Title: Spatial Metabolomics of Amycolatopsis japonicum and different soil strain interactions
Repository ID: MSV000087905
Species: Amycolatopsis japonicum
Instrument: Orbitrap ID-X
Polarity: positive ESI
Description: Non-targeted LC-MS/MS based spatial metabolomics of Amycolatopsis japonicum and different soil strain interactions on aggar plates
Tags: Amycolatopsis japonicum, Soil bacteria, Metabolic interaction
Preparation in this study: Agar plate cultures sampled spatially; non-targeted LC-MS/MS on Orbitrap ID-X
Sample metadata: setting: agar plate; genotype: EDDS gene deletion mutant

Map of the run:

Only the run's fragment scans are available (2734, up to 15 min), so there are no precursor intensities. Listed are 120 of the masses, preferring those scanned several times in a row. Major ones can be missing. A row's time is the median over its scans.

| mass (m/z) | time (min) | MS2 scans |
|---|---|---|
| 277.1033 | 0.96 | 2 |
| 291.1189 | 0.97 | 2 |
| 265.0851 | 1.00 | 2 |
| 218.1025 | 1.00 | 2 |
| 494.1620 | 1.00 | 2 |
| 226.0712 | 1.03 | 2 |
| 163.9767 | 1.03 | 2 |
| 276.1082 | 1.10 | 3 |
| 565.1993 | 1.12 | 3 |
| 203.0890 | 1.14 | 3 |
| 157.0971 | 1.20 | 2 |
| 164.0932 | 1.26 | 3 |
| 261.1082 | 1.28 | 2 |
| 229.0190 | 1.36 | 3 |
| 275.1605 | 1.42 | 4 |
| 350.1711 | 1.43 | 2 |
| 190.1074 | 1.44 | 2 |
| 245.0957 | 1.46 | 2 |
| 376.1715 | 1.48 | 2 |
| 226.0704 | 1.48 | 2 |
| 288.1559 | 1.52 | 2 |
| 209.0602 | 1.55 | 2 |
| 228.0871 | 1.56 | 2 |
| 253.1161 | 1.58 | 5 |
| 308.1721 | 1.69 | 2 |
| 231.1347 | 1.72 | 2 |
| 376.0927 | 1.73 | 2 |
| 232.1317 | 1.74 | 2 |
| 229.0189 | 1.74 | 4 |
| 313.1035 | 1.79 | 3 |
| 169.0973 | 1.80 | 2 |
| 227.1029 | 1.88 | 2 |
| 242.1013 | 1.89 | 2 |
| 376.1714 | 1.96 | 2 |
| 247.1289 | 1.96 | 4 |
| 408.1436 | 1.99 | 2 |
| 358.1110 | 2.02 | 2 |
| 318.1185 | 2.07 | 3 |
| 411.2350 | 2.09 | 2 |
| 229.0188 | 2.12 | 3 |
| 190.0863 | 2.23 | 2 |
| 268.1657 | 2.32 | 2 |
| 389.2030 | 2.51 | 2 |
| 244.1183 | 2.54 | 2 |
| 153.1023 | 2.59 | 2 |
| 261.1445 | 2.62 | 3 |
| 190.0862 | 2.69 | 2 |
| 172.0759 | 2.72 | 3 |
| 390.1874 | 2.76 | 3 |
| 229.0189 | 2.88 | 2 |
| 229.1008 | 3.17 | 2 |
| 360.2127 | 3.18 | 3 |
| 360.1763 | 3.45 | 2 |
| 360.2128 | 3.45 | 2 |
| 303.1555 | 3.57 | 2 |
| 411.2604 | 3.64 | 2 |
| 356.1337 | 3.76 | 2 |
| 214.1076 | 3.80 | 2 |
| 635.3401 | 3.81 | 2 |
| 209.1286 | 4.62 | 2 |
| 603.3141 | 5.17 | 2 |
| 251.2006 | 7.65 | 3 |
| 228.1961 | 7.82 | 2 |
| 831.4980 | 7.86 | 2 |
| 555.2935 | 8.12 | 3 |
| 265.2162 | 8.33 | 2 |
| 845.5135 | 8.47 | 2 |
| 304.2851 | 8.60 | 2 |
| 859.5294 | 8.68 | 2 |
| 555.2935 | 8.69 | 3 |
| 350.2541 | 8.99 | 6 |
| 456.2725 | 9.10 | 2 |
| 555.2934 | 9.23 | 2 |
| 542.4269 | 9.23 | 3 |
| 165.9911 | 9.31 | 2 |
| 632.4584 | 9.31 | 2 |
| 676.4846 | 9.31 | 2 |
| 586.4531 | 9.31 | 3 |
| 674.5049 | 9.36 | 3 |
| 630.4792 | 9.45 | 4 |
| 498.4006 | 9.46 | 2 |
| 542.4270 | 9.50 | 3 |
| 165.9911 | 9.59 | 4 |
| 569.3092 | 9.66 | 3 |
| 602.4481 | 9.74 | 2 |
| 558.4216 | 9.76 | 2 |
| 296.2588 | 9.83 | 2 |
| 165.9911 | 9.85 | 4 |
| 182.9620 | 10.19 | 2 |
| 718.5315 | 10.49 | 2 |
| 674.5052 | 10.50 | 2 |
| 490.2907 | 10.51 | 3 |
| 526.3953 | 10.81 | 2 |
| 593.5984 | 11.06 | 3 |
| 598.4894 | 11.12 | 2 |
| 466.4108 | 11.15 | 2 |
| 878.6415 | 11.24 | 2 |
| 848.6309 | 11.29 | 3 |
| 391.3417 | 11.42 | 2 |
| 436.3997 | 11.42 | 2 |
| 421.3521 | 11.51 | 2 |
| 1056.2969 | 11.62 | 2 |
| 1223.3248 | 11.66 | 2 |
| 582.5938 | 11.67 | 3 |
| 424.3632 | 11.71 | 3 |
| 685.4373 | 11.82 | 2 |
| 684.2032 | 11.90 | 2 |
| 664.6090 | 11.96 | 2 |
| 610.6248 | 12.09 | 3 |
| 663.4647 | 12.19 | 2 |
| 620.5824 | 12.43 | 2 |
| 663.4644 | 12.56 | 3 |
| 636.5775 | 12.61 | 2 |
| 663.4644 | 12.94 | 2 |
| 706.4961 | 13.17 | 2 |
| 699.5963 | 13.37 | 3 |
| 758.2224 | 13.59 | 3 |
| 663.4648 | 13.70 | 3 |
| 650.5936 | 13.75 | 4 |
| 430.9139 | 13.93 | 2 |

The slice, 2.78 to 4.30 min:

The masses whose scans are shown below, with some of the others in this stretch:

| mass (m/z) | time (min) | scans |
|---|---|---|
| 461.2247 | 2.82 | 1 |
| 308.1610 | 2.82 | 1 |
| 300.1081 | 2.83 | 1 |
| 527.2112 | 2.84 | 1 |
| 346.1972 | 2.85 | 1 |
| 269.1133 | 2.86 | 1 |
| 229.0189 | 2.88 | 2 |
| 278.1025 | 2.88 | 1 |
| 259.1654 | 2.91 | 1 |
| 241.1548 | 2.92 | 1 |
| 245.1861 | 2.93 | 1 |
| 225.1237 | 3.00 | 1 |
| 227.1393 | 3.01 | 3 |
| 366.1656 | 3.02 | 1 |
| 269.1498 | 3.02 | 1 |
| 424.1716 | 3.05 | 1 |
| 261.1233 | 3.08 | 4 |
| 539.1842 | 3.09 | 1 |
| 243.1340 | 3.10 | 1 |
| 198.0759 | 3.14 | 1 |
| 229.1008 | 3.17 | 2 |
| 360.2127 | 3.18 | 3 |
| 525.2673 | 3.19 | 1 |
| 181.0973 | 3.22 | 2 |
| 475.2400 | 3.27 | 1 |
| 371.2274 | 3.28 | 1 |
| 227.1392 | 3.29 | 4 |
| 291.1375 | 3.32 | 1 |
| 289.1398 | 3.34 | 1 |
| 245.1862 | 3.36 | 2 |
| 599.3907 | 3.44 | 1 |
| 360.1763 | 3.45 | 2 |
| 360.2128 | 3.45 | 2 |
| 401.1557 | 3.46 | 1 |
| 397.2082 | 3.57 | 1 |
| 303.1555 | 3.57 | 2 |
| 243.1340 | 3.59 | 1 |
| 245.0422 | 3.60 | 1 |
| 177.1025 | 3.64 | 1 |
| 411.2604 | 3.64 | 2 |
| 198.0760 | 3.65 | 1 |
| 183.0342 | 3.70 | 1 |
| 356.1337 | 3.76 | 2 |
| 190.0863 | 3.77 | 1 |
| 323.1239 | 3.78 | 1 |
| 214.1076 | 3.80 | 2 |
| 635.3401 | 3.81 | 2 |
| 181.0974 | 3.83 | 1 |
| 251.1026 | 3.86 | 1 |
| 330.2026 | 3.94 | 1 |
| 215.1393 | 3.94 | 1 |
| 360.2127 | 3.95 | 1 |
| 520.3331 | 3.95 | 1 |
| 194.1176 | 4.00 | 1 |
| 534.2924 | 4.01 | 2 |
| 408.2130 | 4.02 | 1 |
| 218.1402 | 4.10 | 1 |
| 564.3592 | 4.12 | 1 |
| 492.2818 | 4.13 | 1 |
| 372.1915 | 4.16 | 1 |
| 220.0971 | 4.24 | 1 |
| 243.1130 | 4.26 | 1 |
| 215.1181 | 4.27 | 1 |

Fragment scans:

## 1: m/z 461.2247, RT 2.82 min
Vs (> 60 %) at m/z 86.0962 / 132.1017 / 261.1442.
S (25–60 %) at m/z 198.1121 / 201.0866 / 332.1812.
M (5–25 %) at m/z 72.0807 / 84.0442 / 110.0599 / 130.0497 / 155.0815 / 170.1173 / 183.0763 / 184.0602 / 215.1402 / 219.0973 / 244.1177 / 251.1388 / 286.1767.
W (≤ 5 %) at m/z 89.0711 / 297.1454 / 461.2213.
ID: C19H33N4O9+; most likely C19H32N4O9 as [M+H]+. No structure assigned. Confidence 0.99. Likely class: Carboxylic acids and derivatives.
Annotated peaks: m/z 461.2213 precursor; m/z 332.1812 C14H26N3O6+ (C5H7NO3 lost); m/z 261.1442 C11H21N2O5+; m/z 251.1388 C13H19N2O3+; m/z 244.1177 C11H18NO5+; m/z 219.0973 C8H15N2O5+; m/z 201.0866 C8H13N2O4+; m/z 198.1121 C10H16NO3+; m/z 184.0602 C8H10NO4+; m/z 183.0763 C8H11N2O3+; m/z 170.1173 C9H16NO2+; m/z 155.0815 C7H11N2O2+; m/z 132.1017 C6H14NO2+; m/z 130.0497 C5H8NO3+; m/z 110.0599 C6H8NO+; m/z 89.0711 C3H9N2O+; m/z 86.0962 C5H12N+; m/z 84.0442 C4H6NO+; m/z 72.0807 C4H10N+

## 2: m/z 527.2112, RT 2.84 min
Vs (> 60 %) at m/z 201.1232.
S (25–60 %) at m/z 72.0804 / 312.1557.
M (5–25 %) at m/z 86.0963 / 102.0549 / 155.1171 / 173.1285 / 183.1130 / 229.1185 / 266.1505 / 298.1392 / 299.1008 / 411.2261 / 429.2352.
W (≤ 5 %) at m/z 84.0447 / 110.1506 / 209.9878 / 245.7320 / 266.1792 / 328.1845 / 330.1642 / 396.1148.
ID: C19H36N4O11P+; most likely C19H35N4O11P as [M+H]+. No structure assigned. Confidence 0.99.
Annotated peaks: m/z 429.2352 C19H33N4O7+ (H3PO4 lost); m/z 411.2261 C17H36N2O7P+ (C2N2O4 lost); m/z 396.1148 C13H23N3O9P+ (C6H13NO2 lost); m/z 299.1008 C9H20N2O7P+; m/z 298.1392 C13H20N3O5+; m/z 229.1185 C10H17N2O4+; m/z 201.1232 C9H17N2O3+; m/z 183.1130 C9H15N2O2+; m/z 173.1285 C8H17N2O2+; m/z 155.1171 C8H15N2O+; m/z 102.0549 C4H8NO2+; m/z 86.0963 C5H12N+; m/z 72.0804 C4H10N+

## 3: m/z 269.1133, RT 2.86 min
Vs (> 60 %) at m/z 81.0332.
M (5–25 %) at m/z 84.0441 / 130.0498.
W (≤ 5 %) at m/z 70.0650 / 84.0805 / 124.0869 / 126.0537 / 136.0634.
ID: C12H17N2O5+; most likely C12H16N2O5 as [M+H]+. No structure assigned. Confidence 0.99. Likely class: Carboxylic acids and derivatives.
Structure candidates for C12H16N2O5 [M+H]+, most likely first: CC(=O)NC(CCC(=O)NCc1ccco1)C(=O)O (in silico), p=0.23; other, p=0.77
Annotated peaks: m/z 130.0498 C5H8NO3+ (C7H9NO2 lost); m/z 84.0805 C5H10N+ (C7H7NO5 lost); m/z 84.0441 C4H6NO+ (C8H11NO4 lost); m/z 81.0332 C5H5O+ (C7H12N2O4 lost); m/z 70.0650 C4H8N+ (C8H9NO5 lost)

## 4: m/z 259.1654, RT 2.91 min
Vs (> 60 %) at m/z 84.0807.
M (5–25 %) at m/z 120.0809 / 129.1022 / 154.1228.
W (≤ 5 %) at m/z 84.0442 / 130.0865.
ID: C12H23N2O4+; most likely C12H22N2O4 as [M+H]+. No structure assigned. Confidence 0.97. Likely class: Carboxylic acids and derivatives.
Structure candidates for C12H22N2O4 [M+H]+, most likely first: CCCC(=O)NCCCCC(NC(C)=O)C(=O)O (in silico), p=0.20; CCCC(=O)NC(CCCCNC(C)=O)C(=O)O (in silico), p=0.04; other, p=0.76
Annotated peaks: m/z 154.1228 C9H16NO+ (C3H7NO3 lost); m/z 129.1022 C6H13N2O+ (C6H10O3 lost); m/z 120.0809 C8H10N+; m/z 84.0807 C5H10N+ (C7H13NO4 lost); m/z 84.0442 C4H6NO+ (C8H17NO3 lost)

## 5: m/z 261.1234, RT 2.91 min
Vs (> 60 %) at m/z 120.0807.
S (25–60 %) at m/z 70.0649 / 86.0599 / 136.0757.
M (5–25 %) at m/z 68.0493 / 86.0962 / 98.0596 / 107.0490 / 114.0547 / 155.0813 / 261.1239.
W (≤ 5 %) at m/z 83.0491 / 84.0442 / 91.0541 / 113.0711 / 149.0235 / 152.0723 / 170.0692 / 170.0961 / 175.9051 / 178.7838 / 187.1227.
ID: C14H17N2O3+; most likely C14H16N2O3 as [M+H]+. No structure assigned. Confidence 0.94. Likely class: Carboxylic acids and derivatives.
Annotated peaks: m/z 261.1239 precursor; m/z 155.0813 C7H11N2O2+ (C7H6O lost); m/z 136.0757 C8H10NO+ (C6H7NO2 lost); m/z 120.0807 C8H10N+ (C6H7NO3 lost); m/z 114.0547 C5H8NO2+ (C9H9NO lost); m/z 107.0490 C7H7O+ (C7H10N2O2 lost); m/z 98.0596 C5H8NO+ (C9H9NO2 lost); m/z 91.0541 C7H7+ (C7H10N2O3 lost); m/z 86.0962 C5H12N+ (C9H5NO3 lost); m/z 86.0599 C4H8NO+ (C10H9NO2 lost); m/z 84.0442 C4H6NO+ (C10H11NO2 lost); m/z 70.0649 C4H8N+ (C10H9NO3 lost); m/z 68.0493 C4H6N+ (C10H11NO3 lost)

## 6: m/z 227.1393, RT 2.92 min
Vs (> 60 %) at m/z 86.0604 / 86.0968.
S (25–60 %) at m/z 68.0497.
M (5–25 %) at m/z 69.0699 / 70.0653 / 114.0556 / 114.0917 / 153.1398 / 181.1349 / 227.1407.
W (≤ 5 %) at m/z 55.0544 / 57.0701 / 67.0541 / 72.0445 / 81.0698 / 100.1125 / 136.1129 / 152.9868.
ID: [M+H]+ of C11H18N2O3. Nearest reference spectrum cyclo(L-Leu-L-4-Hyp), CC(C)CC1NC(=O)C2CC(O)CN2C1=O; the fit is partial, so an isomer is as likely. Belongs to Organic acids and derivatives > Carboxylic acids and derivatives.
Annotated peaks: m/z 227.1407 precursor; m/z 114.0917 C6H12NO+ (C5H7NO2 lost); m/z 114.0556 C5H8NO2+ (C6H11NO lost); m/z 86.0968 C5H12N+ (C6H7NO3 lost); m/z 86.0604 C4H8NO+ (C7H11NO2 lost); m/z 81.0698 C6H9+ (C5H10N2O3 lost); m/z 72.0445 C3H6NO+ (C8H13NO2 lost); m/z 70.0653 C4H8N+ (C7H11NO3 lost); m/z 69.0699 C5H9+ (C6H10N2O3 lost); m/z 68.0497 C4H6N+ (C7H13NO3 lost); m/z 67.0541 C5H7+ (C6H12N2O3 lost)

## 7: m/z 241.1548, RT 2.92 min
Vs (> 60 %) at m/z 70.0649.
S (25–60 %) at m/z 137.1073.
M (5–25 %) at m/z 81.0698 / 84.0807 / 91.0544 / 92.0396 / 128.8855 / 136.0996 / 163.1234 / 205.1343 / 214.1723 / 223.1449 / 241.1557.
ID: The ion is C12H21N2O3+. Confidence 0.98.
Annotated peaks: m/z 241.1557 precursor; m/z 163.1234 C10H15N2+ (C2H6O3 lost); m/z 137.1073 C8H13N2+ (C4H8O3 lost); m/z 136.0996 C8H12N2+•; m/z 91.0544 C7H7+ (C5H14N2O3 lost); m/z 84.0807 C5H10N+ (C7H11NO3 lost); m/z 81.0698 C6H9+ (C6H12N2O3 lost); m/z 70.0649 C4H8N+ (C8H13NO3 lost)

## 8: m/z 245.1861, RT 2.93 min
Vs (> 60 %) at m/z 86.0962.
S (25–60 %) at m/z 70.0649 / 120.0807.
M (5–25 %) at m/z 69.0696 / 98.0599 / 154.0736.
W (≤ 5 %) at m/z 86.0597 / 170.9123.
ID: C12H25N2O3+; most likely C12H24N2O3 as [M+H]+. No structure assigned. Confidence 0.99. Likely class: Carboxylic acids and derivatives.
Structure candidates for C12H24N2O3 [M+H]+, most likely first: Isoleucylisoleucine, CCC(C)C(N)C(=O)NC(C(=O)O)C(C)CC, p=0.08; H-Leu-Ile-OH, CCC(C)C(NC(=O)C(N)CC(C)C)C(=O)O, p=0.06; Leucylleucine, CC(C)CC(N)C(=O)NC(CC(C)C)C(=O)O, p=0.05; H-Ile-Leu-OH, CCC(C)C(N)C(=O)NC(CC(C)C)C(=O)O, p=0.04; other, p=0.77
Annotated peaks: m/z 120.0807 C8H10N+; m/z 98.0599 C5H8NO+ (C7H17NO2 lost); m/z 86.0962 C5H12N+ (C7H13NO3 lost); m/z 86.0597 C4H8NO+ (C8H17NO2 lost); m/z 70.0649 C4H8N+ (C8H17NO3 lost); m/z 69.0696 C5H9+ (C7H16N2O3 lost)

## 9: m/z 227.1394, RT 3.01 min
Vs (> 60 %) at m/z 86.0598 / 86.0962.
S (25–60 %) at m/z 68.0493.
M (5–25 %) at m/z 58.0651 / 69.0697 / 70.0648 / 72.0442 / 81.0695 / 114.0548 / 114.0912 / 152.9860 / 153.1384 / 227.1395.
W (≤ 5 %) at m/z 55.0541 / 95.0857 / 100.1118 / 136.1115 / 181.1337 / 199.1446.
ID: Tentative: cyclo(L-Leu-L-4-Hyp) (C11H18N2O3, [M+H]+), CC(C)CC1NC(=O)C2CC(O)CN2C1=O, or a close isomer. Compound class: Organic acids and derivatives > Carboxylic acids and derivatives.
Annotated peaks: m/z 227.1395 precursor; m/z 199.1446 C10H19N2O2+ (CO lost); m/z 181.1337 C10H17N2O+ (CH2O2 lost); m/z 153.1384 C9H17N2+ (C2H2O3 lost); m/z 136.1115 C9H14N+ (C2H5NO3 lost); m/z 114.0912 C6H12NO+ (C5H7NO2 lost); m/z 114.0548 C5H8NO2+ (C6H11NO lost); m/z 86.0962 C5H12N+ (C6H7NO3 lost); m/z 86.0598 C4H8NO+ (C7H11NO2 lost); m/z 81.0695 C6H9+ (C5H10N2O3 lost); m/z 72.0442 C3H6NO+ (C8H13NO2 lost); m/z 70.0648 C4H8N+ (C7H11NO3 lost); m/z 69.0697 C5H9+ (C6H10N2O3 lost); m/z 68.0493 C4H6N+ (C7H13NO3 lost); m/z 58.0651 C3H8N+ (C8H11NO3 lost)

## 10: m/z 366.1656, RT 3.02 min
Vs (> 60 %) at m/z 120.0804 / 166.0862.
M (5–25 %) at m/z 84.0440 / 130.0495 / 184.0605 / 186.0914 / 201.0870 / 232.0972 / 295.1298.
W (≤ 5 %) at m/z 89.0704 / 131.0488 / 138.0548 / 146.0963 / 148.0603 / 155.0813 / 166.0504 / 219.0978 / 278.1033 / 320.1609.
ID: C17H24N3O6+; most likely C17H23N3O6 as [M+H]+. No structure assigned. Confidence 1.00. Likely class: Carboxylic acids and derivatives.
Structure candidates for C17H23N3O6 [M+H]+, most likely first: CC(N)C(=O)NC(CCC(=O)NC(Cc1ccccc1)C(=O)O)C(=O)O (in silico), p=0.22; other, p=0.78
Annotated peaks: m/z 232.0972 C13H14NO3+ (C4H10N2O3 lost); m/z 219.0978 C8H15N2O5+ (C9H9NO lost); m/z 201.0870 C8H13N2O4+ (C9H11NO2 lost); m/z 186.0914 C12H12NO+ (C5H12N2O5 lost); m/z 184.0605 C8H10NO4+ (C9H14N2O2 lost); m/z 166.0862 C9H12NO2+; m/z 166.0504 C8H8NO3+; m/z 146.0963 C10H12N+; m/z 131.0488 C9H7O+; m/z 130.0495 C5H8NO3+; m/z 120.0804 C8H10N+; m/z 84.0440 C4H6NO+

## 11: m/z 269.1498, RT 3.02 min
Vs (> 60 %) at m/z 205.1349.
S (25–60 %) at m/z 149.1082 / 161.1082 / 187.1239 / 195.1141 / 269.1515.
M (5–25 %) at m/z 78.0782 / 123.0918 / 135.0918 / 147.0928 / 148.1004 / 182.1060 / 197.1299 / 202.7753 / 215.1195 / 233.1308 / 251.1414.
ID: Low-mass fragments fit 135.0918 C8H11N2+, 123.0918 C7H11N2+. No formula scored well. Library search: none.

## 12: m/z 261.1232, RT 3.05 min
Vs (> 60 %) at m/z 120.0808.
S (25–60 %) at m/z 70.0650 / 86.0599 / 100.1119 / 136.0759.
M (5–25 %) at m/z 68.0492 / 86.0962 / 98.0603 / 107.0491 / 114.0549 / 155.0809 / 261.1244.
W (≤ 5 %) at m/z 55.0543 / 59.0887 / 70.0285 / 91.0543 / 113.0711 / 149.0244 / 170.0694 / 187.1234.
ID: The ion is C14H17N2O3+. Confidence 1.00. Likely class: Carboxylic acids and derivatives.
Annotated peaks: m/z 261.1244 precursor; m/z 187.1234 C12H15N2+ (C2H2O3 lost); m/z 155.0809 C7H11N2O2+ (C7H6O lost); m/z 136.0759 C8H10NO+ (C6H7NO2 lost); m/z 120.0808 C8H10N+ (C6H7NO3 lost); m/z 114.0549 C5H8NO2+ (C9H9NO lost); m/z 107.0491 C7H7O+ (C7H10N2O2 lost); m/z 98.0603 C5H8NO+ (C9H9NO2 lost); m/z 91.0543 C7H7+ (C7H10N2O3 lost); m/z 86.0962 C5H12N+ (C9H5NO3 lost); m/z 86.0599 C4H8NO+ (C10H9NO2 lost); m/z 70.0650 C4H8N+ (C10H9NO3 lost); m/z 68.0492 C4H6N+ (C10H11NO3 lost); m/z 55.0543 C4H7+

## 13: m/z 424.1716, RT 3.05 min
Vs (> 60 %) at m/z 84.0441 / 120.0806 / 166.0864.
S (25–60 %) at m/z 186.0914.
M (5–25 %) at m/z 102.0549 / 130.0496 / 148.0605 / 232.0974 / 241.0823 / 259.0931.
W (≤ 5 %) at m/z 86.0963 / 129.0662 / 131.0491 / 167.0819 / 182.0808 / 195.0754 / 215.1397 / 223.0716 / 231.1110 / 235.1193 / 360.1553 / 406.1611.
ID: C19H26N3O8+; most likely C19H25N3O8 as [M+H]+. No structure assigned. Confidence 1.00. Likely class: Carboxylic acids and derivatives.
Structure candidates for C19H25N3O8 [M+H]+, most likely first: NC(CCC(=O)O)C(=O)NC(CCC(=O)NC(Cc1ccccc1)C(=O)O)C(=O)O, p=0.08; NC(CCC(=O)NC(Cc1ccccc1)C(=O)O)C(=O)NC(CCC(=O)O)C(=O)O (in silico), p=0.03; other, p=0.89
Annotated peaks: m/z 241.0823 C10H13N2O5+ (C9H13NO3 lost); m/z 232.0974 C13H14NO3+ (C6H12N2O5 lost); m/z 223.0716 C10H11N2O4+; m/z 215.1397 C10H19N2O3+; m/z 195.0754 C9H11N2O3+; m/z 186.0914 C12H12NO+; m/z 166.0864 C9H12NO2+; m/z 148.0605 C5H10NO4+; m/z 131.0491 C9H7O+; m/z 130.0496 C5H8NO3+; m/z 120.0806 C8H10N+; m/z 102.0549 C4H8NO2+; m/z 86.0963 C5H12N+; m/z 84.0441 C4H6NO+

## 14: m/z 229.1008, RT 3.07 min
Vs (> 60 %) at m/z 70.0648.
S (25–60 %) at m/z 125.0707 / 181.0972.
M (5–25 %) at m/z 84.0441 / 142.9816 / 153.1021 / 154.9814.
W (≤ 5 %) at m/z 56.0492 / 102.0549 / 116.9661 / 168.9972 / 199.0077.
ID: C10H17N2O2S+; most likely C10H16N2O2S as [M+H]+. No structure assigned. Confidence 0.95.
Structure candidates for C10H16N2O2S [M+H]+, most likely first: cyclo(methionylpropyl), CSCCC1NC(=O)C2CCCN2C1=O, p=0.31; other, p=0.69
Annotated peaks: m/z 181.0972 C9H13N2O2+ (CH4S lost); m/z 153.1021 C8H13N2O+ (C2H4OS lost); m/z 125.0707 C6H9N2O+ (C4H8OS lost); m/z 84.0441 C4H6NO+ (C6H11NOS lost); m/z 70.0648 C4H8N+ (C6H9NO2S lost)

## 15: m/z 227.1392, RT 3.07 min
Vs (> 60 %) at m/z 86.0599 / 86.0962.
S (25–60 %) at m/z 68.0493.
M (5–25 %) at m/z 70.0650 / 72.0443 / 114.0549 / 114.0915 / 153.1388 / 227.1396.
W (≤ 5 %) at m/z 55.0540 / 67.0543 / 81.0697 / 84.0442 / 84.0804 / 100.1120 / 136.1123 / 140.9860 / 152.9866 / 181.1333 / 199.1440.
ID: C11H18N2O3, [M+H]+: cyclo(L-Leu-L-4-Hyp) or an isomer (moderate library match). CC(C)CC1NC(=O)C2CC(O)CN2C1=O. Belongs to Organic acids and derivatives > Carboxylic acids and derivatives.
Annotated peaks: m/z 227.1396 precursor; m/z 199.1440 C10H19N2O2+ (CO lost); m/z 181.1333 C10H17N2O+ (CH2O2 lost); m/z 153.1388 C9H17N2+ (C2H2O3 lost); m/z 136.1123 C9H14N+ (C2H5NO3 lost); m/z 114.0915 C6H12NO+ (C5H7NO2 lost); m/z 114.0549 C5H8NO2+ (C6H11NO lost); m/z 86.0962 C5H12N+ (C6H7NO3 lost); m/z 86.0599 C4H8NO+ (C7H11NO2 lost); m/z 68.0493 C4H6N+ (C7H13NO3 lost)

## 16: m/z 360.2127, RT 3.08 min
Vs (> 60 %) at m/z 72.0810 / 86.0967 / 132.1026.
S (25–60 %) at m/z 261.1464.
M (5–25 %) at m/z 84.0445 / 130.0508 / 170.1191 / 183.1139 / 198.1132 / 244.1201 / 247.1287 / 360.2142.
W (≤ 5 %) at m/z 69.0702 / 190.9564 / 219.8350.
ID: C16H30N3O6+; most likely C16H29N3O6 as [M+H]+. No structure assigned. Confidence 0.99. Likely class: Carboxylic acids and derivatives.
Annotated peaks: m/z 360.2142 precursor; m/z 261.1464 C14H19N3O2+•; m/z 247.1287 C10H19N2O5+ (C6H11NO lost); m/z 244.1201 C14H16N2O2+•; m/z 132.1026 C6H14NO2+; m/z 86.0967 C5H12N+; m/z 84.0445 C4H6NO+; m/z 72.0810 C4H10N+; m/z 69.0702 C5H9+

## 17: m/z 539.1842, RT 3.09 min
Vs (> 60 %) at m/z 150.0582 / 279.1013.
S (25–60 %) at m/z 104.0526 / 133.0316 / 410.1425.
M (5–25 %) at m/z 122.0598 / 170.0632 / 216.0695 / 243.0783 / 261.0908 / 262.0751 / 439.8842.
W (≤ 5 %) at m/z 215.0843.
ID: C20H35N4O9S2+; most likely C20H34N4O9S2 as [M+H]+. No structure assigned. Confidence 0.99. Likely class: Carboxylic acids and derivatives.
Structure candidates for C20H34N4O9S2 [M+H]+, most likely first: CSCCC(NC(=O)CCC(NC(=O)C(CCSC)NC(=O)CCC(N)C(=O)O)C(=O)O)C(=O)O (in silico), p=0.19; other, p=0.81
Annotated peaks: m/z 170.0632 C8H12NOS+; m/z 150.0582 C5H12NO2S+; m/z 133.0316 C5H9O2S+; m/z 122.0598 C7H8NO+; m/z 104.0526 C4H10NS+

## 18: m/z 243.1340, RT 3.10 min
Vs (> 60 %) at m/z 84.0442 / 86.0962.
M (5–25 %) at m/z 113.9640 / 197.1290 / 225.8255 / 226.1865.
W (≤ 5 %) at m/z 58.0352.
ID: The ion is C11H19N2O4+. Confidence 1.00. Likely class: Carboxylic acids and derivatives.
Annotated peaks: m/z 197.1290 C10H17N2O2+ (CH2O2 lost); m/z 86.0962 C5H12N+ (C6H7NO4 lost); m/z 84.0442 C4H6NO+ (C7H13NO3 lost)

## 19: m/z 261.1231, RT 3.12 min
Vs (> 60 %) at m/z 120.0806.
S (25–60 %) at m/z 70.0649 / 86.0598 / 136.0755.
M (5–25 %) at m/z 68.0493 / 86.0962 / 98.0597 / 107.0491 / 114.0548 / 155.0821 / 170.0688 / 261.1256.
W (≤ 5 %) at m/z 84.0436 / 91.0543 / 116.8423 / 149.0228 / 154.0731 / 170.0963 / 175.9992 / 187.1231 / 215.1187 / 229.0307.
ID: The ion is C14H17N2O3+. Confidence 1.00. Likely class: Carboxylic acids and derivatives.
Annotated peaks: m/z 261.1256 precursor; m/z 155.0821 C7H11N2O2+ (C7H6O lost); m/z 136.0755 C8H10NO+ (C6H7NO2 lost); m/z 120.0806 C8H10N+ (C6H7NO3 lost); m/z 114.0548 C5H8NO2+ (C9H9NO lost); m/z 107.0491 C7H7O+ (C7H10N2O2 lost); m/z 98.0597 C5H8NO+ (C9H9NO2 lost); m/z 91.0543 C7H7+ (C7H10N2O3 lost); m/z 86.0962 C5H12N+ (C9H5NO3 lost); m/z 86.0598 C4H8NO+ (C10H9NO2 lost); m/z 70.0649 C4H8N+ (C10H9NO3 lost); m/z 68.0493 C4H6N+ (C10H11NO3 lost)

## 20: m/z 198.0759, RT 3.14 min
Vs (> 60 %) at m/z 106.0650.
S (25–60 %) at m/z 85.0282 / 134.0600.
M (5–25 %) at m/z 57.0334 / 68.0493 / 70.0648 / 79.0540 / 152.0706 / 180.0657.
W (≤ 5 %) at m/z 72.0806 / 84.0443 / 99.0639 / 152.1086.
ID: C9H12NO4+; most likely C9H11NO4 as [M+H]+. No structure assigned. Confidence 0.92.
Structure candidates for C9H11NO4 [M+H]+, most likely first: 2-pyrrol-1-ylpentanedioic acid, O=C(O)CCC(C(=O)O)n1cccc1, p=0.14; other, p=0.86
Annotated peaks: m/z 180.0657 C9H10NO3+ (H2O lost); m/z 152.0706 C8H10NO2+ (CH2O2 lost); m/z 134.0600 C8H8NO+ (CH2O2 + H2O lost); m/z 106.0650 C7H8N+ (C2H4O4 lost); m/z 85.0282 C4H5O2+ (C5H7NO2 lost); m/z 79.0540 C6H7+ (C3H5NO4 lost); m/z 70.0648 C4H8N+ (C5H4O4 lost); m/z 68.0493 C4H6N+ (C5H6O4 lost); m/z 57.0334 C3H5O+ (C6H7NO3 lost)

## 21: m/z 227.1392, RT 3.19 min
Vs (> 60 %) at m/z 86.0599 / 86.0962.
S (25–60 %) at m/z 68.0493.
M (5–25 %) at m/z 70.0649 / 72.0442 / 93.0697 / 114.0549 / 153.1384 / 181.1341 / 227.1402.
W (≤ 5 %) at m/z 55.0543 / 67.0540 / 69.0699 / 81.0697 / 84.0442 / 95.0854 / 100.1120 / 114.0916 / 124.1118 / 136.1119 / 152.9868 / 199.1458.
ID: [M+H]+ of C11H18N2O3. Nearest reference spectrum cyclo(L-Leu-L-4-Hyp), CC(C)CC1NC(=O)C2CC(O)CN2C1=O; the fit is partial, so an isomer is as likely. Class: Carboxylic acids and derivatives.
Annotated peaks: m/z 227.1402 precursor; m/z 181.1341 C10H17N2O+ (CH2O2 lost); m/z 153.1384 C9H17N2+ (C2H2O3 lost); m/z 136.1119 C9H14N+ (C2H5NO3 lost); m/z 114.0916 C6H12NO+ (C5H7NO2 lost); m/z 114.0549 C5H8NO2+ (C6H11NO lost); m/z 86.0962 C5H12N+ (C6H7NO3 lost); m/z 86.0599 C4H8NO+ (C7H11NO2 lost); m/z 68.0493 C4H6N+ (C7H13NO3 lost)

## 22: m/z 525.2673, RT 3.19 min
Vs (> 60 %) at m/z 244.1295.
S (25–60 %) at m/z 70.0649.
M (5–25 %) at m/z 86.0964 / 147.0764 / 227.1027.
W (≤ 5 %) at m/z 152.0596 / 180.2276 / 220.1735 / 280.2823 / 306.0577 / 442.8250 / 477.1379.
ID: C23H37N6O8+; most likely C23H36N6O8 as [M+H]+. No structure assigned. Confidence 0.91. Likely class: Polypeptides.
Structure candidates for C23H36N6O8 [M+H]+, most likely first: CC(C)CC(NC(=O)CNC(=O)C1CCC(=O)N1)C(=O)N1CCCC1C(=O)NC(CCC(N)=O)C(=O)O (in silico), p=0.09; CCC(C)C(NC(=O)CNC(=O)C1CCC(=O)N1)C(=O)N1CCCC1C(=O)NC(CCC(N)=O)C(=O)O (in silico), p=0.04; other, p=0.87
Annotated peaks: m/z 244.1295 C10H18N3O4+; m/z 147.0764 C5H11N2O3+; m/z 86.0964 C5H12N+; m/z 70.0649 C4H8N+

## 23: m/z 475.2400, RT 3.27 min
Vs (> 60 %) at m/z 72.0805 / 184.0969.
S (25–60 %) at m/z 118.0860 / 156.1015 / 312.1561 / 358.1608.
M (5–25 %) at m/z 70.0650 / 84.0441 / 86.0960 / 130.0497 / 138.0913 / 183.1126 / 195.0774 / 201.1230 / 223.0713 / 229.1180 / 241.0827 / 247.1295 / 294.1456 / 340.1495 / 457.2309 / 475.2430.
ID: C20H35N4O9+; most likely C20H34N4O9 as [M+H]+. No structure assigned. Confidence 0.99. Likely class: Carboxylic acids and derivatives.
Structure candidates for C20H34N4O9 [M+H]+, most likely first: CC(C)C(NC(=O)CCC(N)C(=O)NC(CCC(=O)NC(C(=O)O)C(C)C)C(=O)O)C(=O)O (in silico), p=0.15; other, p=0.85
Annotated peaks: m/z 475.2430 precursor; m/z 358.1608 C15H24N3O7+ (C5H11NO2 lost); m/z 340.1495 C15H22N3O6+ (C5H13NO3 lost); m/z 312.1561 C16H24O6+•; m/z 294.1456 C16H22O5+•; m/z 229.1180 C10H17N2O4+; m/z 223.0713 C10H11N2O4+; m/z 201.1230 C9H17N2O3+; m/z 184.0969 C9H14NO3+; m/z 183.1126 C9H15N2O2+; m/z 156.1015 C8H14NO2+; m/z 138.0913 C8H12NO+; m/z 130.0497 C5H8NO3+; m/z 118.0860 C5H12NO2+; m/z 86.0960 C5H12N+; m/z 84.0441 C4H6NO+; m/z 72.0805 C4H10N+; m/z 70.0650 C4H8N+

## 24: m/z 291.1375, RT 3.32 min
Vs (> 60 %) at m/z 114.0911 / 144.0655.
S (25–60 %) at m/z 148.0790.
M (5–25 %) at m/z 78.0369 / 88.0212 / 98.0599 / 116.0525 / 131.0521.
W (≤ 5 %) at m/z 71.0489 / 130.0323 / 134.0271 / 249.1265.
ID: C12H23N2O4S+; most likely C12H22N2O4S as [M+H]+. No structure assigned. Confidence 0.99. Likely class: Carboxylic acids and derivatives.
Annotated peaks: m/z 148.0790 C6H14NOS+ (C6H9NO3 lost); m/z 144.0655 C6H10NO3+ (C6H13NOS lost); m/z 134.0271 C4H8NO2S+ (C8H15NO2 lost); m/z 131.0521 C6H11OS+ (C6H12N2O3 lost); m/z 116.0525 C5H10NS+ (C7H13NO4 lost); m/z 114.0911 C6H12NO+ (C6H11NO3S lost); m/z 98.0599 C5H8NO+ (C7H15NO3S lost); m/z 88.0212 C3H6NS+; m/z 78.0369 C2H8NS+

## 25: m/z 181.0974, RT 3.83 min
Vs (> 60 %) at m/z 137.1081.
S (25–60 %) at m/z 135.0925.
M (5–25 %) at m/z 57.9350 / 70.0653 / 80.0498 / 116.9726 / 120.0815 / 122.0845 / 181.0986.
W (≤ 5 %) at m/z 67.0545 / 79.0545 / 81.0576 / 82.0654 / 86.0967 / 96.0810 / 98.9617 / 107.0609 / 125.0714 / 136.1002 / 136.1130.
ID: The ion is C9H13N2O2+. This scan alone may not settle the call.

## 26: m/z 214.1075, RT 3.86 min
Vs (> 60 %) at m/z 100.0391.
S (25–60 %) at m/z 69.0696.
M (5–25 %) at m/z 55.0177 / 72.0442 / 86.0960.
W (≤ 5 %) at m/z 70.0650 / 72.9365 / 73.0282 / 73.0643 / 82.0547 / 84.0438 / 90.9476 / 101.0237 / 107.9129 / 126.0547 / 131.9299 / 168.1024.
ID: [M+H-H2O]+ of C10H17NO5; a weak lead is 2-(3-carboxypropanoylamino)-3-methylpentanoic acid, CCC(C)C(NC(=O)CCC(=O)O)C(=O)O or something close to it. Confidence 0.65. Likely class: Carboxylic acids and derivatives.
Annotated peaks: m/z 168.1024 C9H14NO2+ (CH2O2 lost); m/z 126.0547 C6H8NO2+ (C4H8O2 lost); m/z 100.0391 C4H6NO2+ (C6H10O2 lost); m/z 86.0960 C5H12N+ (C5H4O4 lost); m/z 72.0442 C3H6NO+ (C7H10O3 lost); m/z 70.0650 C4H8N+ (C6H8O4 lost); m/z 69.0696 C5H9+ (C5H7NO4 lost); m/z 55.0177 C3H3O+ (C7H13NO3 lost)

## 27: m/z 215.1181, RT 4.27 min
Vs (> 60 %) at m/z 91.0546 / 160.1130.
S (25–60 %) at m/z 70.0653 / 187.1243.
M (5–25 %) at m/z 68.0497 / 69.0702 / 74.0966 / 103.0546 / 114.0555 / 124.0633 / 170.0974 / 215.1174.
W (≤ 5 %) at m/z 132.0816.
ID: The ion is C13H15N2O+.

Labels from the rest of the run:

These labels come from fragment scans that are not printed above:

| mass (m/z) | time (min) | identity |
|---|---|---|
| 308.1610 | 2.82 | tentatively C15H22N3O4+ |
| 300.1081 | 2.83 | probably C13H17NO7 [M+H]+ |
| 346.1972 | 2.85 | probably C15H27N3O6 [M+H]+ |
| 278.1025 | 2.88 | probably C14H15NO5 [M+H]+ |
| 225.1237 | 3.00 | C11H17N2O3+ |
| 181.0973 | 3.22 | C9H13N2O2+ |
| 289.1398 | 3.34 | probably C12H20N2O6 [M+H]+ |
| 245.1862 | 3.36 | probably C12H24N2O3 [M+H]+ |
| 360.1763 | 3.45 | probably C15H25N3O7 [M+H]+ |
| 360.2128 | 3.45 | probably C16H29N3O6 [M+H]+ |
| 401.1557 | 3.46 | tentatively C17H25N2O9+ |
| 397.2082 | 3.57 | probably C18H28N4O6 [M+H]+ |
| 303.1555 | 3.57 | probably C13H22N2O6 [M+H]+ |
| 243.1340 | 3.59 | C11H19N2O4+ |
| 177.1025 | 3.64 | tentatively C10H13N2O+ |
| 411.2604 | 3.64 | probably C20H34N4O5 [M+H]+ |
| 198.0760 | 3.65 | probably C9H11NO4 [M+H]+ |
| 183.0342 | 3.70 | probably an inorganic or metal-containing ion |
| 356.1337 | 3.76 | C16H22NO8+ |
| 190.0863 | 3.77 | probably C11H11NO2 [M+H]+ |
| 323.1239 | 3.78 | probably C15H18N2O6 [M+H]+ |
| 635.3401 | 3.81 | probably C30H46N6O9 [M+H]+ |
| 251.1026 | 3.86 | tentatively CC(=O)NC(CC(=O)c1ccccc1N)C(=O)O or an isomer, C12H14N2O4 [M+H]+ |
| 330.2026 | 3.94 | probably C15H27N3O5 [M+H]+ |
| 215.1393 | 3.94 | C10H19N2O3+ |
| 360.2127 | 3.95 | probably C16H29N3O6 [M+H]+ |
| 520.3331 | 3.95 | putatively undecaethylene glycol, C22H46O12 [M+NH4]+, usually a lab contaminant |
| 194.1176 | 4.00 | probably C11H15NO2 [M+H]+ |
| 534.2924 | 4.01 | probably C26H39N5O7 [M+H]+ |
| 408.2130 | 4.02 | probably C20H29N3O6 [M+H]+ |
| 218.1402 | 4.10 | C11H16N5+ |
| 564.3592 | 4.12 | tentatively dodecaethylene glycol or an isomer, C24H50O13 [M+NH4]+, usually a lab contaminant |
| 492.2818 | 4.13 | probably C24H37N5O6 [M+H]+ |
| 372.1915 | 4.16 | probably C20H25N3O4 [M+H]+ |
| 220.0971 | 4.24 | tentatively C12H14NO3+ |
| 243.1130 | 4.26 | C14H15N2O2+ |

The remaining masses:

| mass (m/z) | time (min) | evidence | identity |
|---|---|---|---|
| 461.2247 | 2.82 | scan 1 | probably C19H32N4O9 [M+H]+ |
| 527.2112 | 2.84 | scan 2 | probably C19H35N4O11P [M+H]+ |
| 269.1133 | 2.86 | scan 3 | probably C12H16N2O5 [M+H]+ |
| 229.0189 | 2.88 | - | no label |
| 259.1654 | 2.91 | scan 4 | probably C12H22N2O4 [M+H]+ |
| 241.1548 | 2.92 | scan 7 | C12H21N2O3+ |
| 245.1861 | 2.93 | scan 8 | probably C12H24N2O3 [M+H]+ |
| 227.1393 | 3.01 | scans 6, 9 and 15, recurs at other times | tentatively cyclo(L-Leu-L-4-Hyp) or an isomer, C11H18N2O3 [M+H]+ (perhaps background, or a peak's tail) |
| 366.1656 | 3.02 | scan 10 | probably C17H23N3O6 [M+H]+ |
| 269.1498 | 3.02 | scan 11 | no label |
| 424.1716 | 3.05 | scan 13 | probably C19H25N3O8 [M+H]+ |
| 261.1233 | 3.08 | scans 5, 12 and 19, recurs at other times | probably C14H16N2O3 [M+H]+ (perhaps background, or a peak's tail) |
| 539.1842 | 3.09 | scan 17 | probably C20H34N4O9S2 [M+H]+ |
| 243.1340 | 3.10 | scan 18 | C11H19N2O4+ |
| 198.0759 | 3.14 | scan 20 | probably C9H11NO4 [M+H]+ |
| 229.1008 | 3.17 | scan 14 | probably C10H16N2O2S [M+H]+ |
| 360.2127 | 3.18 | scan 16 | probably C16H29N3O6 [M+H]+ |
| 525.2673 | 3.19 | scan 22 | probably C23H36N6O8 [M+H]+ |
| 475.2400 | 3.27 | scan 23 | probably C20H34N4O9 [M+H]+ |
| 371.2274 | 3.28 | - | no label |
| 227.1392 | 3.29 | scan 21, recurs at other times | tentatively cyclo(L-Leu-L-4-Hyp) or an isomer, C11H18N2O3 [M+H]+ (perhaps background, or a peak's tail) |
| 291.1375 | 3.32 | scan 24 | probably C12H22N2O4S [M+H]+ |
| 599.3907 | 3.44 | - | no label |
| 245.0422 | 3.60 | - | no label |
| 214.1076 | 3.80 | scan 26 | tentatively 2-(3-carboxypropanoylamino)-3-methylpentanoic acid or an isomer, C10H17NO5 [M+H-H2O]+ |
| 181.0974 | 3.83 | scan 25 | probably C9H13N2O2+ |
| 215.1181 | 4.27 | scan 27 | probably C13H15N2O+ |